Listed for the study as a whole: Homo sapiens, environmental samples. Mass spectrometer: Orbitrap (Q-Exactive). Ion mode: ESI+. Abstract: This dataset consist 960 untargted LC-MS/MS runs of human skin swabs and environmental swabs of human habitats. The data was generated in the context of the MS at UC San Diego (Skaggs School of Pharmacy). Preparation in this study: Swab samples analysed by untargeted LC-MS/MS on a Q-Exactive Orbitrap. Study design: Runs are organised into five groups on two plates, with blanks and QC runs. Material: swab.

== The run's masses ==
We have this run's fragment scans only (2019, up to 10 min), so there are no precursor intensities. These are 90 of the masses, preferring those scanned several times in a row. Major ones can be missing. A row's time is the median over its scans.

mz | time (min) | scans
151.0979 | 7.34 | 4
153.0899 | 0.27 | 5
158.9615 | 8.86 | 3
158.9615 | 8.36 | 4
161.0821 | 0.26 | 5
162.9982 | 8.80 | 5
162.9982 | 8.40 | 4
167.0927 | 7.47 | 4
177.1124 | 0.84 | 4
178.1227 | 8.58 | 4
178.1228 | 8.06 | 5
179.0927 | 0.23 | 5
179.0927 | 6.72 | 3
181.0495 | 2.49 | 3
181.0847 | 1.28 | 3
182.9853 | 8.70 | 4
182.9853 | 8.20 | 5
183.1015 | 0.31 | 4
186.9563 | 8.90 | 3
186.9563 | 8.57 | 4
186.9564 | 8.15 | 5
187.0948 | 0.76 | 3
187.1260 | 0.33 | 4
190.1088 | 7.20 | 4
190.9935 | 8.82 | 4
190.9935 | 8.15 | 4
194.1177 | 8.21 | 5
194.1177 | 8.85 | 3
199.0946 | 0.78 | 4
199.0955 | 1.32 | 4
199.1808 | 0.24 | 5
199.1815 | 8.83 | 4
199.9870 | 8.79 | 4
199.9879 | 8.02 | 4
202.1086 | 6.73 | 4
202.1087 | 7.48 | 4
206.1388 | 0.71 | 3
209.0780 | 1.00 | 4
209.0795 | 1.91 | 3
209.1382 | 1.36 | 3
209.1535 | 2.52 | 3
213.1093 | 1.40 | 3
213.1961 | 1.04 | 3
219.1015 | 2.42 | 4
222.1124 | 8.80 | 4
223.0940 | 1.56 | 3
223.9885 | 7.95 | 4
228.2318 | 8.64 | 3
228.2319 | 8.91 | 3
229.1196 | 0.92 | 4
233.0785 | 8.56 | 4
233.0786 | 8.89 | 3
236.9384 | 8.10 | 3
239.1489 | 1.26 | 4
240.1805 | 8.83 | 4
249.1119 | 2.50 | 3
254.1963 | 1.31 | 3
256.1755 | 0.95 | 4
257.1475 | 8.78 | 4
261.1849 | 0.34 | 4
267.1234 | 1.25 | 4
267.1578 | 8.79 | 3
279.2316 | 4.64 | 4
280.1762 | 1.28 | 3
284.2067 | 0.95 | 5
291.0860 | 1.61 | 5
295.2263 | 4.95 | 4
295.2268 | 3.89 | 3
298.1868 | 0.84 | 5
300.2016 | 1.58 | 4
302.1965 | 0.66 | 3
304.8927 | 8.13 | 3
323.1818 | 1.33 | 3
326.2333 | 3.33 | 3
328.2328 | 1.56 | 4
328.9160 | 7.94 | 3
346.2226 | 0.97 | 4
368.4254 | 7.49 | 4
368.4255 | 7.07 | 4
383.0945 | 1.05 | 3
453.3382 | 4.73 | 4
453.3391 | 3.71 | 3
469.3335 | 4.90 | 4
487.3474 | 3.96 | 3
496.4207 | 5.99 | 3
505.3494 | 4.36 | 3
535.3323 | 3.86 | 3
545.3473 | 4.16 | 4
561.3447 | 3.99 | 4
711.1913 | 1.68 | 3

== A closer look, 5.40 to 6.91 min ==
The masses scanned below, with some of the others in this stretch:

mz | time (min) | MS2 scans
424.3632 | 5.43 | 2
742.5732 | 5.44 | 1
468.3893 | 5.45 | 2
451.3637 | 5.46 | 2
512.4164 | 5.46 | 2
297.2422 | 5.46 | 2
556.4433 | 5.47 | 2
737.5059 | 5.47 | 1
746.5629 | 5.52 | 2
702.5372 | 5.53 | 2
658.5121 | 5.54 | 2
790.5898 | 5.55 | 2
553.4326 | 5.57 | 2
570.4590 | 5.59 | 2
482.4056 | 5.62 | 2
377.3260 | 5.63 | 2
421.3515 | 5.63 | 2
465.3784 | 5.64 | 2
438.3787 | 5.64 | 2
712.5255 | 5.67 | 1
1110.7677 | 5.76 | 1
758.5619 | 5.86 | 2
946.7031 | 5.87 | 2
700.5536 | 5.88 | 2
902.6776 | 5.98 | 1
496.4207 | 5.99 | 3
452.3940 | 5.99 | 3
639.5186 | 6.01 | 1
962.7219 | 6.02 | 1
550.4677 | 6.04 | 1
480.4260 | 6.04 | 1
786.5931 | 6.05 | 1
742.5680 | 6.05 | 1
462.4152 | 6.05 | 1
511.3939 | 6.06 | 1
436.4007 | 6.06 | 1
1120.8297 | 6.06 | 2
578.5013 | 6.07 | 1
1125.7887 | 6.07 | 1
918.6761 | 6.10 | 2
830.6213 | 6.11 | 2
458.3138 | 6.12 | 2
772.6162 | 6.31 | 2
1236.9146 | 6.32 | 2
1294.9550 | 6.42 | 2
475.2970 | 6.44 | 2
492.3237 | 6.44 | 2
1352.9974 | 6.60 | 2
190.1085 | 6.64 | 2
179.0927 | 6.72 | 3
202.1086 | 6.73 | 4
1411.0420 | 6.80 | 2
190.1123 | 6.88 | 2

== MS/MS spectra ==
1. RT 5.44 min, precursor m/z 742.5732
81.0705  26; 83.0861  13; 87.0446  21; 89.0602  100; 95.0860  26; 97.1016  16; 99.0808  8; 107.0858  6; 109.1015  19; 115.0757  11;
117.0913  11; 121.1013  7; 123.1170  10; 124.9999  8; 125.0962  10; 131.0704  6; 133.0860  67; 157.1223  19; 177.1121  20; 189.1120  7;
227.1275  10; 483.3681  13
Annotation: Low-mass fragments fit 157.1223 C9H17O2+, 131.0704 C6H11O3+, 125.0962 C8H13O+, 123.1170 C9H15+, 121.1013 C9H13+, 117.0913 C6H13O2+, 115.0757 C6H11O2+, 109.1015 C8H13+, 107.0858 C8H11+, 99.0808 C6H11O+, 97.1016 C7H13+, 95.0860 C7H11+, 89.0602 C4H9O2+, 87.0446 C4H7O2+, 83.0861 C6H11+, 81.0705 C6H9+. Commonly read as 89.0602 (polyethylene glycol unit), though other structures fit.

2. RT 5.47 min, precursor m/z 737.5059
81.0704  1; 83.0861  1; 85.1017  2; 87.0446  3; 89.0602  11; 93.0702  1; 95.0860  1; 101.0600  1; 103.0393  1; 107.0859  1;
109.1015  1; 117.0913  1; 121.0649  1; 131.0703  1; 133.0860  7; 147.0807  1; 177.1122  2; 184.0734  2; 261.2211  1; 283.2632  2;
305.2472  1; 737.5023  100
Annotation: Tentative formulas, best first: C38H73O13+ 0.14; C39H69N4O9+ 0.10. Low-mass fragments fit 131.0703 C6H11O3+, 121.0649 C8H9O+, 117.0913 C6H13O2+, 109.1015 C8H13+, 107.0859 C8H11+, 103.0393 C4H7O3+, 101.0600 C5H9O2+, 95.0860 C7H11+, 93.0702 C7H9+, 89.0602 C4H9O2+, 87.0446 C4H7O2+, 85.1017 C6H13+, 83.0861 C6H11+, 81.0704 C6H9+. Commonly read as 89.0602 (polyethylene glycol unit), though other structures fit.

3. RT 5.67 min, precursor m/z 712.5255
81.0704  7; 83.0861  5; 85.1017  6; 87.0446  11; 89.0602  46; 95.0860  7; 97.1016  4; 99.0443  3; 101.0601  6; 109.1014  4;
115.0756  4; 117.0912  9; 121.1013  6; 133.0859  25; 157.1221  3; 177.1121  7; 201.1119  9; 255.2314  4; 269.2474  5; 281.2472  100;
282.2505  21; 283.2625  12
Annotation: Low-mass fragments fit 121.1013 C9H13+, 117.0912 C6H13O2+, 101.0601 C5H9O2+, 95.0860 C7H11+, 89.0602 C4H9O2+, 87.0446 C4H7O2+, 85.1017 C6H13+, 83.0861 C6H11+, 81.0704 C6H9+. Commonly read as 89.0602 (polyethylene glycol unit), though other structures fit.

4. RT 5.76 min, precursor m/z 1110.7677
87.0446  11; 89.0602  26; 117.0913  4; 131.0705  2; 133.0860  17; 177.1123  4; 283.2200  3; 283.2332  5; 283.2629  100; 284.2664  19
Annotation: Low-mass fragments fit 89.0602 C4H9O2+, 87.0446 C4H7O2+. Commonly read as 89.0602 (polyethylene glycol unit), though other structures fit.

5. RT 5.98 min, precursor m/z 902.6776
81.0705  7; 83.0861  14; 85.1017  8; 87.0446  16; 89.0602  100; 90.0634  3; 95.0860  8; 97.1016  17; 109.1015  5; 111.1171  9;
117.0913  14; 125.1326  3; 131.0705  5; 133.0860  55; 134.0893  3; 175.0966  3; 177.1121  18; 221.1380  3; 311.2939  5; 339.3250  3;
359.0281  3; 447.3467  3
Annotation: Likely formula C46H92O15 ([M+NH4]+, ion C46H96NO15+). Confidence 0.76.
Chance of each structure for C46H92O15 [M+NH4]+: CCCCCCCCC=CCCCCCCCCOCCOCCOCCOCCOCCOCCOCCOCCOCCOCCOCCOCCOCCOCCO (in silico) 7% | CCCCCCCCCCCCCCCCCCCC(=O)OCCOCCOCCOCCOCCOCCOCCOCCOCCOCCOCCOCCOCCO 6% | none of these 87%
Annotated peaks: 311.2939 C20H39O2+ | 177.1121 C8H17O4+ | 131.0705 C6H11O3+ | 117.0913 C6H13O2+ | 111.1171 C8H15+ | 109.1015 C8H13+ | 97.1016 C7H13+ | 95.0860 C7H11+ | 89.0602 C4H9O2+ | 87.0446 C4H7O2+ | 85.1017 C6H13+ | 83.0861 C6H11+ | 81.0705 C6H9+

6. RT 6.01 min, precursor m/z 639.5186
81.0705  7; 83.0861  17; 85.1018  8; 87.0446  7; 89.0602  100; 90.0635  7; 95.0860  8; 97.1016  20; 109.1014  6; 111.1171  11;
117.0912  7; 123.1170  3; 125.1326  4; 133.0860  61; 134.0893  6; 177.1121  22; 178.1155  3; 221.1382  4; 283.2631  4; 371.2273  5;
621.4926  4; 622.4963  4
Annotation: Ion formula probably C38H71O7+. Confidence 0.59.
Annotated peaks: 117.0912 C6H13O2+ | 111.1171 C8H15+ | 109.1014 C8H13+ | 97.1016 C7H13+ | 95.0860 C7H11+ | 87.0446 C4H7O2+ | 85.1018 C6H13+ | 83.0861 C6H11+ | 81.0705 C6H9+

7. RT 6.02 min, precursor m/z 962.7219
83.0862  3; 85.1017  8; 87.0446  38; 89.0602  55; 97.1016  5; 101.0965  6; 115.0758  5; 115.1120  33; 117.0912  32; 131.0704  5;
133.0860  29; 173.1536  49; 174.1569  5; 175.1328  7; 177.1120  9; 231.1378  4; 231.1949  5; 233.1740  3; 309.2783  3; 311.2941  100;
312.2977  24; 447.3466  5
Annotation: Low-mass fragments fit 117.0912 C6H13O2+, 115.1120 C7H15O+, 101.0965 C6H13O+, 97.1016 C7H13+, 89.0602 C4H9O2+, 87.0446 C4H7O2+, 85.1017 C6H13+. Commonly read as 89.0602 (polyethylene glycol unit), though other structures fit.

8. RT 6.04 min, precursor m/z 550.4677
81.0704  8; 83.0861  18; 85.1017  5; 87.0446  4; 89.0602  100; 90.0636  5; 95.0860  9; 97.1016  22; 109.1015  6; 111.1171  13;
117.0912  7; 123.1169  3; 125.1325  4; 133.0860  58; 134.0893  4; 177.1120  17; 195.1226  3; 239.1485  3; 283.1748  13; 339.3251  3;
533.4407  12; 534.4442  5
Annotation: Tentatively CCCCCCCCC=CCCCCCCCCOCCOCCOCCOCCOCCOCCO or a related isomer (C30H60O7, [M+NH4]+). Confidence 0.57.
Annotated peaks: 533.4407 C30H61O7+ (loss of NH3) | 283.1748 C12H27O7+ | 125.1325 C9H17+ | 117.0912 C6H13O2+ | 111.1171 C8H15+ | 109.1015 C8H13+ | 97.1016 C7H13+ | 95.0860 C7H11+ | 87.0446 C4H7O2+ | 85.1017 C6H13+ | 83.0861 C6H11+ | 81.0704 C6H9+

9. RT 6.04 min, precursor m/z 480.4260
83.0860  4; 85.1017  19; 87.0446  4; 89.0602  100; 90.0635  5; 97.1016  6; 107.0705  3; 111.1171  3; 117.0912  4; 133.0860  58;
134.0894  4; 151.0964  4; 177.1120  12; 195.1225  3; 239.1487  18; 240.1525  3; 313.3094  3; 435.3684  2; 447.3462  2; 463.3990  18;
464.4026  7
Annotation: Tentatively 2-[2-[2-[2-(2-hexadecoxyethoxy)ethoxy]ethoxy]ethoxy]ethanol, CCCCCCCCCCCCCCCCOCCOCCOCCOCCOCCO or a related isomer (C26H54O6, [M+NH4]+). Confidence 0.58.
Annotated peaks: 463.3990 C26H55O6+ (loss of NH3) | 239.1487 C10H23O6+ | 151.0964 C6H15O4+ | 117.0912 C6H13O2+ | 97.1016 C7H13+ | 85.1017 C6H13+ | 83.0860 C6H11+

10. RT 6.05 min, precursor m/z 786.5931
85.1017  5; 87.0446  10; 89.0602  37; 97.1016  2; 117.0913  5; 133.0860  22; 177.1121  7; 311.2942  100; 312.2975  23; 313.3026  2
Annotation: Tentatively CCCCCCCCCCCCCCCCCC(=O)OCCOCCOCCOCCOCCOCCOCCOCCOCCOCCOCCO or a related isomer (C40H80O13, [M+NH4]+). Confidence 0.67. Class: Fatty Acyls.
Annotated peaks: 311.2942 C20H39O2+ | 177.1121 C8H17O4+ | 117.0913 C6H13O2+ | 89.0602 C4H9O2+ | 87.0446 C4H7O2+ | 85.1017 C6H13+

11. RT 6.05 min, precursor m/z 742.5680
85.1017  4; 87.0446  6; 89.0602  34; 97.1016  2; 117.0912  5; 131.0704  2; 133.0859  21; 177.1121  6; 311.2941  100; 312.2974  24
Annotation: Tentatively CCCCCCCCCCCCCCCCCC(=O)OCCOCCOCCOCCOCCOCCOCCOCCOCCOCCO or a related isomer (C38H76O12, [M+NH4]+). Confidence 0.68.
Annotated peaks: 311.2941 C20H39O2+ | 177.1121 C8H17O4+ | 117.0912 C6H13O2+ | 89.0602 C4H9O2+ | 87.0446 C4H7O2+

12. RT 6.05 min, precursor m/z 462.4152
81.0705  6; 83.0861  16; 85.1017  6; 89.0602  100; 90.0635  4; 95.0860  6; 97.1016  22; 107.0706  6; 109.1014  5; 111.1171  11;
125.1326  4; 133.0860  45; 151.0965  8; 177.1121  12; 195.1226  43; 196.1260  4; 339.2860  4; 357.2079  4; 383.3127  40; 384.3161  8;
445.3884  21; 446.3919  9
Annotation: Tentatively 2-[2-[2-(2-octadec-9-enoxyethoxy)ethoxy]ethoxy]ethanol, CCCCCCCCC=CCCCCCCCCOCCOCCOCCOCCO or a related isomer (C26H52O5, [M+NH4]+). Confidence 0.56.
Annotated peaks: 445.3884 C26H53O5+ (loss of NH3) | 195.1226 C8H19O5+ | 151.0965 C6H15O4+ | 125.1326 C9H17+ | 111.1171 C8H15+ | 109.1014 C8H13+ | 107.0706 C4H11O3+ | 97.1016 C7H13+ | 95.0860 C7H11+ | 85.1017 C6H13+ | 83.0861 C6H11+ | 81.0705 C6H9+

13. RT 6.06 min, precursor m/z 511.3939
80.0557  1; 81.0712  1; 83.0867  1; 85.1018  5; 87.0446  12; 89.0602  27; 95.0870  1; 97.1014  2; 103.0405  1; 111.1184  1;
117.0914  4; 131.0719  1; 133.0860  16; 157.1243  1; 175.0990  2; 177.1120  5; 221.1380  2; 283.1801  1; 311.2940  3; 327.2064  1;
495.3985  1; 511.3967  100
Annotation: Low-mass fragments fit 117.0914 C6H13O2+, 97.1014 C7H13+, 89.0602 C4H9O2+, 87.0446 C4H7O2+, 85.1018 C6H13+. Commonly read as 89.0602 (polyethylene glycol unit), though other structures fit.

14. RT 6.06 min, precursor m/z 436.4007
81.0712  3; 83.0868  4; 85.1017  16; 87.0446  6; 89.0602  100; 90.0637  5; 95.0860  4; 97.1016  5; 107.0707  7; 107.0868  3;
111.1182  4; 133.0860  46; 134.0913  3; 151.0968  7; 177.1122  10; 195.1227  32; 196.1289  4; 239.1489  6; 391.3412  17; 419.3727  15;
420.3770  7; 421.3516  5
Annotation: Tentatively 2-[2-[2-(2-hexadecoxyethoxy)ethoxy]ethoxy]ethanol, CCCCCCCCCCCCCCCCOCCOCCOCCOCCO or a related isomer (C24H50O5, [M+NH4]+). Confidence 0.50.
Annotated peaks: 419.3727 C24H51O5+ (loss of NH3) | 391.3412 C22H47O5+ (loss of C2H7N) | 195.1227 C8H19O5+ | 151.0968 C6H15O4+ | 107.0707 C4H11O3+ | 97.1016 C7H13+ | 95.0860 C7H11+ | 87.0446 C4H7O2+ | 85.1017 C6H13+

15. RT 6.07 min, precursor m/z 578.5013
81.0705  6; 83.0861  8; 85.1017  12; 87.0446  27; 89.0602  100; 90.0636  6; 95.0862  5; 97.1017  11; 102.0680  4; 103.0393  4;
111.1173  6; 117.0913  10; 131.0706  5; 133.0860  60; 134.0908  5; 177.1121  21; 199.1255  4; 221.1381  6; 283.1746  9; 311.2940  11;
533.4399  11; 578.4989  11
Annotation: Ion formula probably C32H68NO7+. This ion alone may not settle the call. Confidence 0.68.
Annotated peaks: 578.4989 precursor | 311.2940 C20H39O2+ | 283.1746 C12H27O7+ | 131.0706 C6H11O3+ | 117.0913 C6H13O2+ | 111.1173 C8H15+ | 103.0393 C4H7O3+ | 97.1017 C7H13+ | 95.0862 C7H11+ | 87.0446 C4H7O2+ | 85.1017 C6H13+ | 83.0861 C6H11+ | 81.0705 C6H9+

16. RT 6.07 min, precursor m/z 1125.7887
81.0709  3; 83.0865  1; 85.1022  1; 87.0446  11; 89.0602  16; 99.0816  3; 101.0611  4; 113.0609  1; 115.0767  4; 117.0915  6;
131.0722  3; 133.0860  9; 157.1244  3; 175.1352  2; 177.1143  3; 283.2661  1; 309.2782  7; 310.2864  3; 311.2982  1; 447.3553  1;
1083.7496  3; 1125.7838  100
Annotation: Low-mass fragments fit 117.0915 C6H13O2+, 89.0602 C4H9O2+, 87.0446 C4H7O2+. Commonly read as 89.0602 (polyethylene glycol unit), though other structures fit.

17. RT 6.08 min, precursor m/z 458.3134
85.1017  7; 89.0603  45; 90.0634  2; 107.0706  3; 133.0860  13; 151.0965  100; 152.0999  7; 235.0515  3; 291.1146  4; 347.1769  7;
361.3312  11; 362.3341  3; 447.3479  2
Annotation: Tentatively 2-[2-(2-pentadecoxyethoxy)ethoxy]ethyl hydrogen sulfate, CCCCCCCCCCCCCCCOCCOCCOCCOS(=O)(=O)O or a related isomer (C21H44O7S, [M+NH4]+). Confidence 0.70. Class: Organic sulfuric acids and derivatives.
Annotated peaks: 361.3312 C21H45O4+ (loss of H3NO3S) | 151.0965 C6H15O4+ | 89.0603 C4H9O2+ | 85.1017 C6H13+

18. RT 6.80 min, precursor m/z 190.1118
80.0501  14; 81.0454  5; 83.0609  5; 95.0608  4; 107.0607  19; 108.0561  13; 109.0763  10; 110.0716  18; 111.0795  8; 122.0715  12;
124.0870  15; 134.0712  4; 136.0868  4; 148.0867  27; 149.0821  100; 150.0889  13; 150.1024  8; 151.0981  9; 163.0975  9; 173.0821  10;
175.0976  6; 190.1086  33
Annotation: Not annotated.

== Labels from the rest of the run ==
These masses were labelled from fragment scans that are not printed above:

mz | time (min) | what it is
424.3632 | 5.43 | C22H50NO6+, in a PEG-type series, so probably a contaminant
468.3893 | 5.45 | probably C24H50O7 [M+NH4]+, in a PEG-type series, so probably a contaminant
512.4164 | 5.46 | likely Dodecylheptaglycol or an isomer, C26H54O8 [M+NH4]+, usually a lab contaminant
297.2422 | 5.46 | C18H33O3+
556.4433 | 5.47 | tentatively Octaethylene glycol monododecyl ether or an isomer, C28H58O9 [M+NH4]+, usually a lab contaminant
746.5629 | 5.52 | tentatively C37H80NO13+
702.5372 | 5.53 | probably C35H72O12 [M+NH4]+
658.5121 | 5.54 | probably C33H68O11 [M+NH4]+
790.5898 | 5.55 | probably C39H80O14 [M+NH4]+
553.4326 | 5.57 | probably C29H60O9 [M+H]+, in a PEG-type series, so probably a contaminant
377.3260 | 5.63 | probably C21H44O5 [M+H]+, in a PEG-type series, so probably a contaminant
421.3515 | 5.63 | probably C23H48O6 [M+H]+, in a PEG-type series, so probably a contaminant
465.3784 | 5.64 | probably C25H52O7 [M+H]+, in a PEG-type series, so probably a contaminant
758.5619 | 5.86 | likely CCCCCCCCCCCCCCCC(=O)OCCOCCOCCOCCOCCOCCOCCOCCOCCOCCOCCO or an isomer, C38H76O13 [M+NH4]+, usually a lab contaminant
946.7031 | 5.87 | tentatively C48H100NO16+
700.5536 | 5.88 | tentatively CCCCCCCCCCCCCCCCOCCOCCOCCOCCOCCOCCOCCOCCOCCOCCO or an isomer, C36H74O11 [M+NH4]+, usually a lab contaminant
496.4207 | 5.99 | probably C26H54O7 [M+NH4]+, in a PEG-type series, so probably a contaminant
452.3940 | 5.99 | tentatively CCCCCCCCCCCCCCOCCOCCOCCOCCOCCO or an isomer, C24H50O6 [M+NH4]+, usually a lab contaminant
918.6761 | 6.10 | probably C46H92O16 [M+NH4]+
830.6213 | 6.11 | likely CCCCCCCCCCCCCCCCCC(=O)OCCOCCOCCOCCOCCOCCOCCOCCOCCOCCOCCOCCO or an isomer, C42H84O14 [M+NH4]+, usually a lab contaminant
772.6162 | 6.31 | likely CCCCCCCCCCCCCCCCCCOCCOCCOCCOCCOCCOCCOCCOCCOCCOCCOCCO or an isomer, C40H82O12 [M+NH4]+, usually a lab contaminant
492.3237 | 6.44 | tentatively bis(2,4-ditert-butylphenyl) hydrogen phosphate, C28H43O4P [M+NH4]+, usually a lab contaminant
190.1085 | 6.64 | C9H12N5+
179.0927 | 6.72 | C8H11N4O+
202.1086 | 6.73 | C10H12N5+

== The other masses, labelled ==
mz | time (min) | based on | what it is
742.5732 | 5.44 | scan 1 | unassigned
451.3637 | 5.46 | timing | probably [M+H]+ of the molecule that gives 468.3893 (C24H50O7), in a PEG-type series, so probably a contaminant
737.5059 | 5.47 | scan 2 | unassigned
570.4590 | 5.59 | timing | probably [M+NH4]+ of the molecule that gives 553.4326 (C29H60O9), in a PEG-type series, so probably a contaminant
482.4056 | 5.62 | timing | probably [M+NH4]+ of the molecule that gives 465.3784 (C25H52O7), in a PEG-type series, so probably a contaminant
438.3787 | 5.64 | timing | probably [M+NH4]+ of the molecule that gives 421.3515 (C23H48O6), in a PEG-type series, so probably a contaminant
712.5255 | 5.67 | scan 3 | unassigned
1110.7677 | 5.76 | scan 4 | unassigned
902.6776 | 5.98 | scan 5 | probably C46H92O15 [M+NH4]+
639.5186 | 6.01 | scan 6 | tentatively C38H71O7+
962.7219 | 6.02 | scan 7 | unassigned
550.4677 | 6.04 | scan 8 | tentatively CCCCCCCCC=CCCCCCCCCOCCOCCOCCOCCOCCOCCO or an isomer, C30H60O7 [M+NH4]+, usually a lab contaminant
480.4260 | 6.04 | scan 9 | tentatively 2-[2-[2-[2-(2-hexadecoxyethoxy)ethoxy]ethoxy]ethoxy]ethanol or an isomer, C26H54O6 [M+NH4]+, usually a lab contaminant
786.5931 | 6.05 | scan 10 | tentatively CCCCCCCCCCCCCCCCCC(=O)OCCOCCOCCOCCOCCOCCOCCOCCOCCOCCOCCO or an isomer, C40H80O13 [M+NH4]+, usually a lab contaminant
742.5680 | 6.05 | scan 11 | tentatively CCCCCCCCCCCCCCCCCC(=O)OCCOCCOCCOCCOCCOCCOCCOCCOCCOCCO or an isomer, C38H76O12 [M+NH4]+, usually a lab contaminant
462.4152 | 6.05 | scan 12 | tentatively 2-[2-[2-(2-octadec-9-enoxyethoxy)ethoxy]ethoxy]ethanol or an isomer, C26H52O5 [M+NH4]+, usually a lab contaminant
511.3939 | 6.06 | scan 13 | unassigned
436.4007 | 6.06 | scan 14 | tentatively 2-[2-[2-(2-hexadecoxyethoxy)ethoxy]ethoxy]ethanol or an isomer, C24H50O5 [M+NH4]+, usually a lab contaminant
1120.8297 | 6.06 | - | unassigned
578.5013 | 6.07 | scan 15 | tentatively C32H68NO7+
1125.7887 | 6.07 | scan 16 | unassigned
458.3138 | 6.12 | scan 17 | tentatively 2-[2-(2-pentadecoxyethoxy)ethoxy]ethyl hydrogen sulfate or an isomer, C21H44O7S [M+NH4]+, usually a lab contaminant
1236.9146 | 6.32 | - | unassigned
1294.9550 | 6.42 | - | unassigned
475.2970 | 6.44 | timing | probably [M+H]+ of the molecule that gives 492.3237 (C28H43O4P), usually a lab contaminant
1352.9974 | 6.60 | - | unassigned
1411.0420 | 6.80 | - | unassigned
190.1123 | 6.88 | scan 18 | unassigned

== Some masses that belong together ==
- At 5.45 min, 2 masses probably come from one molecule, C24H50O7, in a PEG-type series, so probably a contaminant: 468.3893 [M+NH4]+ and 451.3637 [M+H]+.
- At 5.57 min, 2 masses probably come from one molecule, C29H60O9, in a PEG-type series, so probably a contaminant: 553.4326 [M+H]+ and 570.4590 [M+NH4]+.
- At 5.63 min, 2 masses probably come from one molecule, C23H48O6, in a PEG-type series, so probably a contaminant: 421.3515 [M+H]+ and 438.3787 [M+NH4]+.
- At 5.64 min, 2 masses probably come from one molecule, C25H52O7, in a PEG-type series, so probably a contaminant: 465.3784 [M+H]+ and 482.4056 [M+NH4]+.
- At 6.44 min, 2 masses probably come from one molecule, tentatively bis(2,4-ditert-butylphenyl) hydrogen phosphate (C28H43O4P), usually a lab contaminant: 492.3237 [M+NH4]+ and 475.2970 [M+H]+.